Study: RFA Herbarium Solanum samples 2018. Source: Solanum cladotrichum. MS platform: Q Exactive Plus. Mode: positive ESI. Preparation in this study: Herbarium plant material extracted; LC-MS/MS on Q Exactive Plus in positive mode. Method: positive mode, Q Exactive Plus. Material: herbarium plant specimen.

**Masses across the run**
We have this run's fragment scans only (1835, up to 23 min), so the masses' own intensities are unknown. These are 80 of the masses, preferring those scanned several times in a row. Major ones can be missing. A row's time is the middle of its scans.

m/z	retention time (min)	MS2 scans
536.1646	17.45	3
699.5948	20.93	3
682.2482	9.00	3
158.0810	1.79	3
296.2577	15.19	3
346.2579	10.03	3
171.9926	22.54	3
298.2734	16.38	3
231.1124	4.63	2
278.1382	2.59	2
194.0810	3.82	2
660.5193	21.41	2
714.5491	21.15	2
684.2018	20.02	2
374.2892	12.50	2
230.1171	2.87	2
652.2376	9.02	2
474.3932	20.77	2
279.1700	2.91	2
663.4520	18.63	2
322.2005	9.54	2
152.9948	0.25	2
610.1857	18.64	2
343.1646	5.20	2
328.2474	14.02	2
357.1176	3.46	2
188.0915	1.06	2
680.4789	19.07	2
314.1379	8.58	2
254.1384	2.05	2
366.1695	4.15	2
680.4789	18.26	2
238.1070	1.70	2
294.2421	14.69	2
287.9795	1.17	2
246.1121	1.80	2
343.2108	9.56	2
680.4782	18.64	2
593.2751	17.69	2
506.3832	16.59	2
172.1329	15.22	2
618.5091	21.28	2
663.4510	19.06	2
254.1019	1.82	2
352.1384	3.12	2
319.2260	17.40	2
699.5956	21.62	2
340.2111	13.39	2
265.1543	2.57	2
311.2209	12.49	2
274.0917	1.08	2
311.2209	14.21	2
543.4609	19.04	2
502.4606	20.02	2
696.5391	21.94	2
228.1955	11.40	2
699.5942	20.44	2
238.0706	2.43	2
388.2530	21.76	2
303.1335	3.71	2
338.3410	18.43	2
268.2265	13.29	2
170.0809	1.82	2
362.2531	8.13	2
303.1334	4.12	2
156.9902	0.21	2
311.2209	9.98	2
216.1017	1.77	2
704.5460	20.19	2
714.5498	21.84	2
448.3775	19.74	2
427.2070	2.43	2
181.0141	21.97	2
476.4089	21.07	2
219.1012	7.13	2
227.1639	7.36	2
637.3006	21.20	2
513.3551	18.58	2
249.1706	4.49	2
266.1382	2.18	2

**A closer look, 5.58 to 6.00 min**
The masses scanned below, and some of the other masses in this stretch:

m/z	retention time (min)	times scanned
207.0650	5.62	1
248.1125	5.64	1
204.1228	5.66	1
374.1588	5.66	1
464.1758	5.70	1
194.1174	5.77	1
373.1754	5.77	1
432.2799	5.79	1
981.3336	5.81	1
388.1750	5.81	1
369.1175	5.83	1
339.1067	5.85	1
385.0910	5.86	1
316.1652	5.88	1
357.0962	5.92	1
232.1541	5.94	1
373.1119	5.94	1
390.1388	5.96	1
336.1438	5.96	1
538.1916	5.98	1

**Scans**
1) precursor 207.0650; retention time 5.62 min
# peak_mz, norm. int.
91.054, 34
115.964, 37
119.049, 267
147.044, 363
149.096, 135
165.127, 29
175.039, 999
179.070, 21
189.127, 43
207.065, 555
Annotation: Level 2: Sinapic acid | C11H12O5 | [M+H-H2O]+ | COc1cc(C=CC(=O)O)cc(OC)c1O.
Annotated peaks:
  91.054 C7H7+ benzyl/tropylium
  119.049 C8H7O+ (loss of C3H4O3)
  147.044 C9H7O2+ coumaroyl acylium
  175.039 C10H7O3+ (loss of CH4O)
  179.070 C10H11O3+ (loss of CO)
  207.065 precursor

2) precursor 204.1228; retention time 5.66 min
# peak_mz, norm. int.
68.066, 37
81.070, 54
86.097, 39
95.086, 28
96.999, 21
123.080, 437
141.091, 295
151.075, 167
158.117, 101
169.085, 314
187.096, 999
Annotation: The ion is C9H18NO4+.
Annotated peaks:
  81.070 C6H9+ (loss of C3H9NO4)
  123.080 C8H11O+
  141.091 C8H13O2+ (loss of CH5NO2)
  151.075 C9H11O2+ (loss of 2 H2O + NH3)
  158.117 C8H16NO2+ (loss of CH2O2)
  169.085 C9H13O3+ (loss of H2O + NH3)
  187.096 C9H15O4+ (loss of NH3)

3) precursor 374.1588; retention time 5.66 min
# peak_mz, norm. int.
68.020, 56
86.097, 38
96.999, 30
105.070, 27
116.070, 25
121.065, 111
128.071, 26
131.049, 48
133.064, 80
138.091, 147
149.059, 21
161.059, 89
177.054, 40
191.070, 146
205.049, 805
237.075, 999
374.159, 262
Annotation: Best ion formula, uncertain: C20H24NO6+.
Annotated peaks:
  121.065 C8H9O+
  131.049 C9H7O+
  133.064 C9H9O+
  138.091 C8H12NO+
  161.059 C10H9O2+
  177.054 C10H9O3+ (loss of C10H15NO3)
  191.070 C11H11O3+ (loss of C9H13NO3)
  205.049 C11H9O4+ (loss of C9H15NO2)
  237.075 C12H13O5+ (loss of C8H11NO)
  374.159 precursor

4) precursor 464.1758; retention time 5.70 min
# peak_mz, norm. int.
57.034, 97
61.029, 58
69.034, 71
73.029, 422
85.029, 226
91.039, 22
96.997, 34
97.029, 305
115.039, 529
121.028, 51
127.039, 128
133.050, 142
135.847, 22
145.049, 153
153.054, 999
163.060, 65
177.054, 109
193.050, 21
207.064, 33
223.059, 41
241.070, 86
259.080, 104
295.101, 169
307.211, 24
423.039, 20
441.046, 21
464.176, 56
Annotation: C19H26O12, seen as [M+NH4]+. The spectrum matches Gaultherin, OC1C(OCC2OC(Oc3ccccc3C(=O)OC)C(O)C(O)C2O)OCC(O)C1O (MSI level 2). No standard was run, so an isomer is possible. Class: Organooxygen compounds.
Annotated peaks:
  57.034 C3H5O+
  61.029 C2H5O2+
  69.034 C4H5O+
  73.029 C3H5O2+
  85.029 C4H5O2+
  91.039 C3H7O3+
  97.029 C5H5O2+
  115.039 C5H7O3+
  121.028 C7H5O2+
  127.039 C6H7O3+
  133.050 C5H9O4+
  145.049 C6H9O4+
  153.054 C8H9O3+
  163.060 C6H11O5+
  193.050 C10H9O4+
  223.059 C11H11O5+
  241.070 C11H13O6+
  295.101 C11H19O9+ (loss of C8H11NO3)
  464.176 precursor

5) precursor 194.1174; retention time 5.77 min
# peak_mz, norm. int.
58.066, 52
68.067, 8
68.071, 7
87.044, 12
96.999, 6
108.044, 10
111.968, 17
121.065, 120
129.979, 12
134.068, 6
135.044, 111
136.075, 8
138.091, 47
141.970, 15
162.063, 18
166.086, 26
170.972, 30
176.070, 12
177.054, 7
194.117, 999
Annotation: The ion is C11H16NO2+.
Annotated peaks:
  58.066 C3H8N+ (loss of C8H8O2)
  87.044 C4H7O2+ (loss of C7H9N)
  108.044 C6H6NO+ (loss of C5H10O)
  121.065 C8H9O+ (loss of C3H7NO)
  135.044 C8H7O2+ (loss of C3H9N)
  136.075 C8H10NO+ (loss of C3H6O)
  138.091 C8H12NO+ (loss of C3H4O)
  166.086 C9H12NO2+ (loss of C2H4)
  194.117 precursor

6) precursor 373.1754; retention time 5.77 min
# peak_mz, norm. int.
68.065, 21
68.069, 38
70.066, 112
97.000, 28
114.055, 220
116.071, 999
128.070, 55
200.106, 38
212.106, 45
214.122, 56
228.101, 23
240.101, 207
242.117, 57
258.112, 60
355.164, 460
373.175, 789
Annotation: Likely formula C20H24N2O5 ([M+H]+, ion C20H25N2O5+).
Annotated peaks:
  70.066 C4H8N+
  114.055 C5H8NO2+
  116.071 C5H10NO2+
  128.070 C6H10NO2+
  212.106 C14H14NO+ (loss of C6H11NO4)
  214.122 C14H16NO+ (loss of C6H9NO4)
  240.101 C15H14NO2+ (loss of C5H11NO3)
  242.117 C15H16NO2+ (loss of C5H9NO3)
  258.112 C15H16NO3+ (loss of C5H9NO2)
  355.164 C20H23N2O4+ (loss of H2O)
  373.175 precursor
Ranked candidates for C20H24N2O5 [M+H]+:
  O=Cc1ccc(NC(C=CC=CCO)CC(=O)N2CCCC2C(=O)O)cc1 (in silico), p=0.14
  something else, p=0.86

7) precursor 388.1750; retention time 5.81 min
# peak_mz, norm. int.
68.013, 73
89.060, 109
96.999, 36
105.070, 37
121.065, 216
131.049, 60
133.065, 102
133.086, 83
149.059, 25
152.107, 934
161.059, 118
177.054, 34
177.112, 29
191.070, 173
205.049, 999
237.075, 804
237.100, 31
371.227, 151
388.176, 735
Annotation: Best ion formula, uncertain: C21H26NO6+.
Annotated peaks:
  68.013 C3H2NO+
  121.065 C8H9O+
  131.049 C9H7O+
  133.065 C9H9O+
  152.107 C9H14NO+
  161.059 C10H9O2+
  191.070 C11H11O3+ (loss of C10H15NO3)
  205.049 C11H9O4+ (loss of C10H17NO2)
  237.075 C12H13O5+ (loss of C9H13NO)
  388.176 precursor

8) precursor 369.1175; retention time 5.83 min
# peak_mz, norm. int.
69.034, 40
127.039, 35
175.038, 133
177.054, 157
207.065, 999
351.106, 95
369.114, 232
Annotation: The ion is C17H21O9+. Class: Cinnamic acids and derivatives.
Annotated peaks:
  175.038 C10H7O3+ (loss of C7H14O6)
  177.054 C10H9O3+ (loss of C7H12O6)
  207.065 C11H11O4+ (loss of C6H10O5)
  351.106 C17H19O8+ (loss of H2O)
  369.114 precursor

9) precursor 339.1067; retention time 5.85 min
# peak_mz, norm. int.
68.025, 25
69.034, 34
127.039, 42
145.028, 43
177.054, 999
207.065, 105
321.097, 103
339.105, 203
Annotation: The ion is C16H19O8+.
Annotated peaks:
  127.039 C6H7O3+
  145.028 C9H5O2+ (loss of C7H14O6)
  177.054 C10H9O3+ (loss of C6H10O5)
  207.065 C11H11O4+ (loss of C5H8O4)
  321.097 C16H17O7+ (loss of H2O)
  339.105 precursor

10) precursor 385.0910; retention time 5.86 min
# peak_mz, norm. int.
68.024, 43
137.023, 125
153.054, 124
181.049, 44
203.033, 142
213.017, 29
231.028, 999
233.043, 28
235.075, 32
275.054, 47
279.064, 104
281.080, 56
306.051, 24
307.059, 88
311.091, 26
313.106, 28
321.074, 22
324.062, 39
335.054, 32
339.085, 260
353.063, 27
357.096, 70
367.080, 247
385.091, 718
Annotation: The ion is C20H17O8+.
Annotated peaks:
  137.023 C7H5O3+
  153.054 C8H9O3+
  181.049 C9H9O4+
  203.033 C11H7O4+ (loss of C9H10O4)
  231.028 C12H7O5+ (loss of C8H10O3)
  275.054 C14H11O6+ (loss of C6H6O2)
  279.064 C17H11O4+ (loss of C3H6O4)
  281.080 C17H13O4+ (loss of C3H4O4)
  307.059 C18H11O5+ (loss of C2H6O3)
  339.085 C19H15O6+ (loss of CH2O2)
  357.096 C19H17O7+ (loss of CO)
  367.080 C20H15O7+ (loss of H2O)
  385.091 precursor

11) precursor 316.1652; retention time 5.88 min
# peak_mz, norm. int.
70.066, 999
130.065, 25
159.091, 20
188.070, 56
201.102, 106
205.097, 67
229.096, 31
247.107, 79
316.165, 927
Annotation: Likely formula C17H21N3O3 ([M+H]+, ion C17H22N3O3+). Class: Carboxylic acids and derivatives.
Annotated peaks:
  70.066 C4H8N+
  188.070 C11H10NO2+ (loss of C6H12N2O)
  201.102 C12H13N2O+ (loss of C5H9NO2)
  205.097 C11H13N2O2+ (loss of C6H9NO)
  247.107 C13H15N2O3+ (loss of C4H7N)
  316.165 precursor
Ranked candidates for C17H21N3O3 [M+H]+:
  O=C(CC1CCCN1)NC(Cc1c[nH]c2ccccc12)C(=O)O (in silico), p=0.20
  something else, p=0.80

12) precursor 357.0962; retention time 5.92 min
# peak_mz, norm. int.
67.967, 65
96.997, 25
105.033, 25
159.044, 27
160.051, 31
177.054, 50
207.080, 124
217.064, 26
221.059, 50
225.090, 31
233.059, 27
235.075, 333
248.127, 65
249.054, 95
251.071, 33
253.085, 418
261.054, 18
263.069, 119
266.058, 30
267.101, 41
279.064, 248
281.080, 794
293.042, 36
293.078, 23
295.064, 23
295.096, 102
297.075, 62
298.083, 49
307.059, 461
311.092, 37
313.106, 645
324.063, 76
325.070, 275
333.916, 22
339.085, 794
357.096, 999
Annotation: The ion is C19H17O7+.
Annotated peaks:
  177.054 C10H9O3+ (loss of C9H8O4)
  207.080 C15H11O+ (loss of C4H6O6)
  221.059 C15H9O2+ (loss of C4H8O5)
  235.075 C16H11O2+ (loss of C3H6O5)
  249.054 C16H9O3+ (loss of C3H8O4)
  253.085 C16H13O3+ (loss of C3H4O4)
  267.101 C17H15O3+ (loss of C2H2O4)
  279.064 C17H11O4+ (loss of C2H6O3)
  281.080 C17H13O4+ (loss of C2H4O3)
  295.096 C18H15O4+ (loss of CH2O3)
  297.075 C17H13O5+ (loss of C2H4O2)
  307.059 C18H11O5+
  313.106 C18H17O5+ (loss of CO2)
  325.070 C18H13O6+ (loss of CH4O)
  339.085 C19H15O6+ (loss of H2O)
  357.096 precursor

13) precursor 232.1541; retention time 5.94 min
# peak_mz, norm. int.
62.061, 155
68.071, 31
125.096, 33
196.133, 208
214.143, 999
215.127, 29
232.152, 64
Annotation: The ion is C11H22NO4+.
Annotated peaks:
  62.061 C2H8NO+ (loss of C9H14O3)
  196.133 C11H18NO2+ (loss of 2 H2O)
  214.143 C11H20NO3+ (loss of H2O)
  232.152 precursor

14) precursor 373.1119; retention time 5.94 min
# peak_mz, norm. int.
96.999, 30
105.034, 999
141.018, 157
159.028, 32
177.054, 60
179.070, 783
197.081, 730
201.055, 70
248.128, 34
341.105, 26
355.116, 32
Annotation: Level 3: C16H20O10 | [M+H]+ | 6-(3-benzoyloxy-2-hydroxypropoxy)-3,4,5-trihydroxyoxane-2-carboxylic acid or isomer | O=C(OCC(O)COC1OC(C(=O)O)C(O)C(O)C1O)c1ccccc1. Compound class: Organic oxygen compounds / Organooxygen compounds.
Annotated peaks:
  105.034 C7H5O+
  141.018 C6H5O4+
  159.028 C6H7O5+
  177.054 C10H9O3+ (loss of C6H12O7)
  179.070 C10H11O3+ (loss of C6H10O7)
  197.081 C10H13O4+ (loss of C6H8O6)
  201.055 C12H9O3+

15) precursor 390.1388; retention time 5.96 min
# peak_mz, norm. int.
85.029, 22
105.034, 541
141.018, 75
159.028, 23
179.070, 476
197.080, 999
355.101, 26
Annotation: Comes out with scan 14, and together they fit one molecule, C16H20O10, as [M+H]+ there and [M+NH4]+ here. So this ion is probably C16H24NO10+.
Annotated peaks:
  105.034 C7H5O+
  141.018 C6H5O4+
  179.070 C10H11O3+
  197.080 C10H13O4+ (loss of C6H11NO6)

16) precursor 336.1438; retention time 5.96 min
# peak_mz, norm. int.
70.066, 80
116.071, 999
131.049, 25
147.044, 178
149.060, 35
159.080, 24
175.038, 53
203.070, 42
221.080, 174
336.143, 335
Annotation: Likely formula C17H21NO6 ([M+H]+, ion C17H22NO6+). Class: Carboxylic acids and derivatives.
Annotated peaks:
  70.066 C4H8N+
  116.071 C5H10NO2+
  147.044 C9H7O2+ (loss of C8H15NO4)
  175.038 C10H7O3+ (loss of C7H15NO3)
  203.070 C12H11O3+ (loss of C5H11NO3)
  221.080 C12H13O4+ (loss of C5H9NO2)
  336.143 precursor

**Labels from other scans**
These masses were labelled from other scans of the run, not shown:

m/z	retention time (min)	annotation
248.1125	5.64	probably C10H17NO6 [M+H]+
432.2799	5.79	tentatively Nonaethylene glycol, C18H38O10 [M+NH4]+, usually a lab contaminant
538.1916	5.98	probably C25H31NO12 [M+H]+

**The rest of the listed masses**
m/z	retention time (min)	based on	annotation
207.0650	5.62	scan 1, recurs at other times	putatively Sinapic acid, C11H12O5 [M+H-H2O]+ (perhaps background, or a peak's tail)
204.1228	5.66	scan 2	C9H18NO4+
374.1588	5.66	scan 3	tentatively C20H24NO6+
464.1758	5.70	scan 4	putatively Gaultherin or an isomer, C19H26O12 [M+NH4]+
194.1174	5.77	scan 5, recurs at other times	C11H16NO2+ (perhaps background, or a peak's tail)
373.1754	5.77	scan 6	probably C20H24N2O5 [M+H]+
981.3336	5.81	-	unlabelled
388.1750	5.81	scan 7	tentatively C21H26NO6+
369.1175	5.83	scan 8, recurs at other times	C17H21O9+ (perhaps background, or a peak's tail)
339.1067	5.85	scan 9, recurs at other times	C16H19O8+ (perhaps background, or a peak's tail)
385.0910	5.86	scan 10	C20H17O8+
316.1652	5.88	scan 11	probably C17H21N3O3 [M+H]+
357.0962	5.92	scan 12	C19H17O7+
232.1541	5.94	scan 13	C11H22NO4+
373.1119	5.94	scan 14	tentatively 6-(3-benzoyloxy-2-hydroxypropoxy)-3,4,5-trihydroxyoxane-2-carboxylic acid or an isomer, C16H20O10 [M+H]+
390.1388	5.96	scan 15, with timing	probably [M+NH4]+ of the molecule that gives 373.1119 (C16H20O10)
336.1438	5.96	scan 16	probably C17H21NO6 [M+H]+

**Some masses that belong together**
- At 5.94 min, 2 masses probably come from one molecule, tentatively 6-(3-benzoyloxy-2-hydroxypropoxy)-3,4,5-trihydroxyoxane-2-carboxylic acid or an isomer (C16H20O10): 373.1119 [M+H]+ and 390.1388 [M+NH4]+.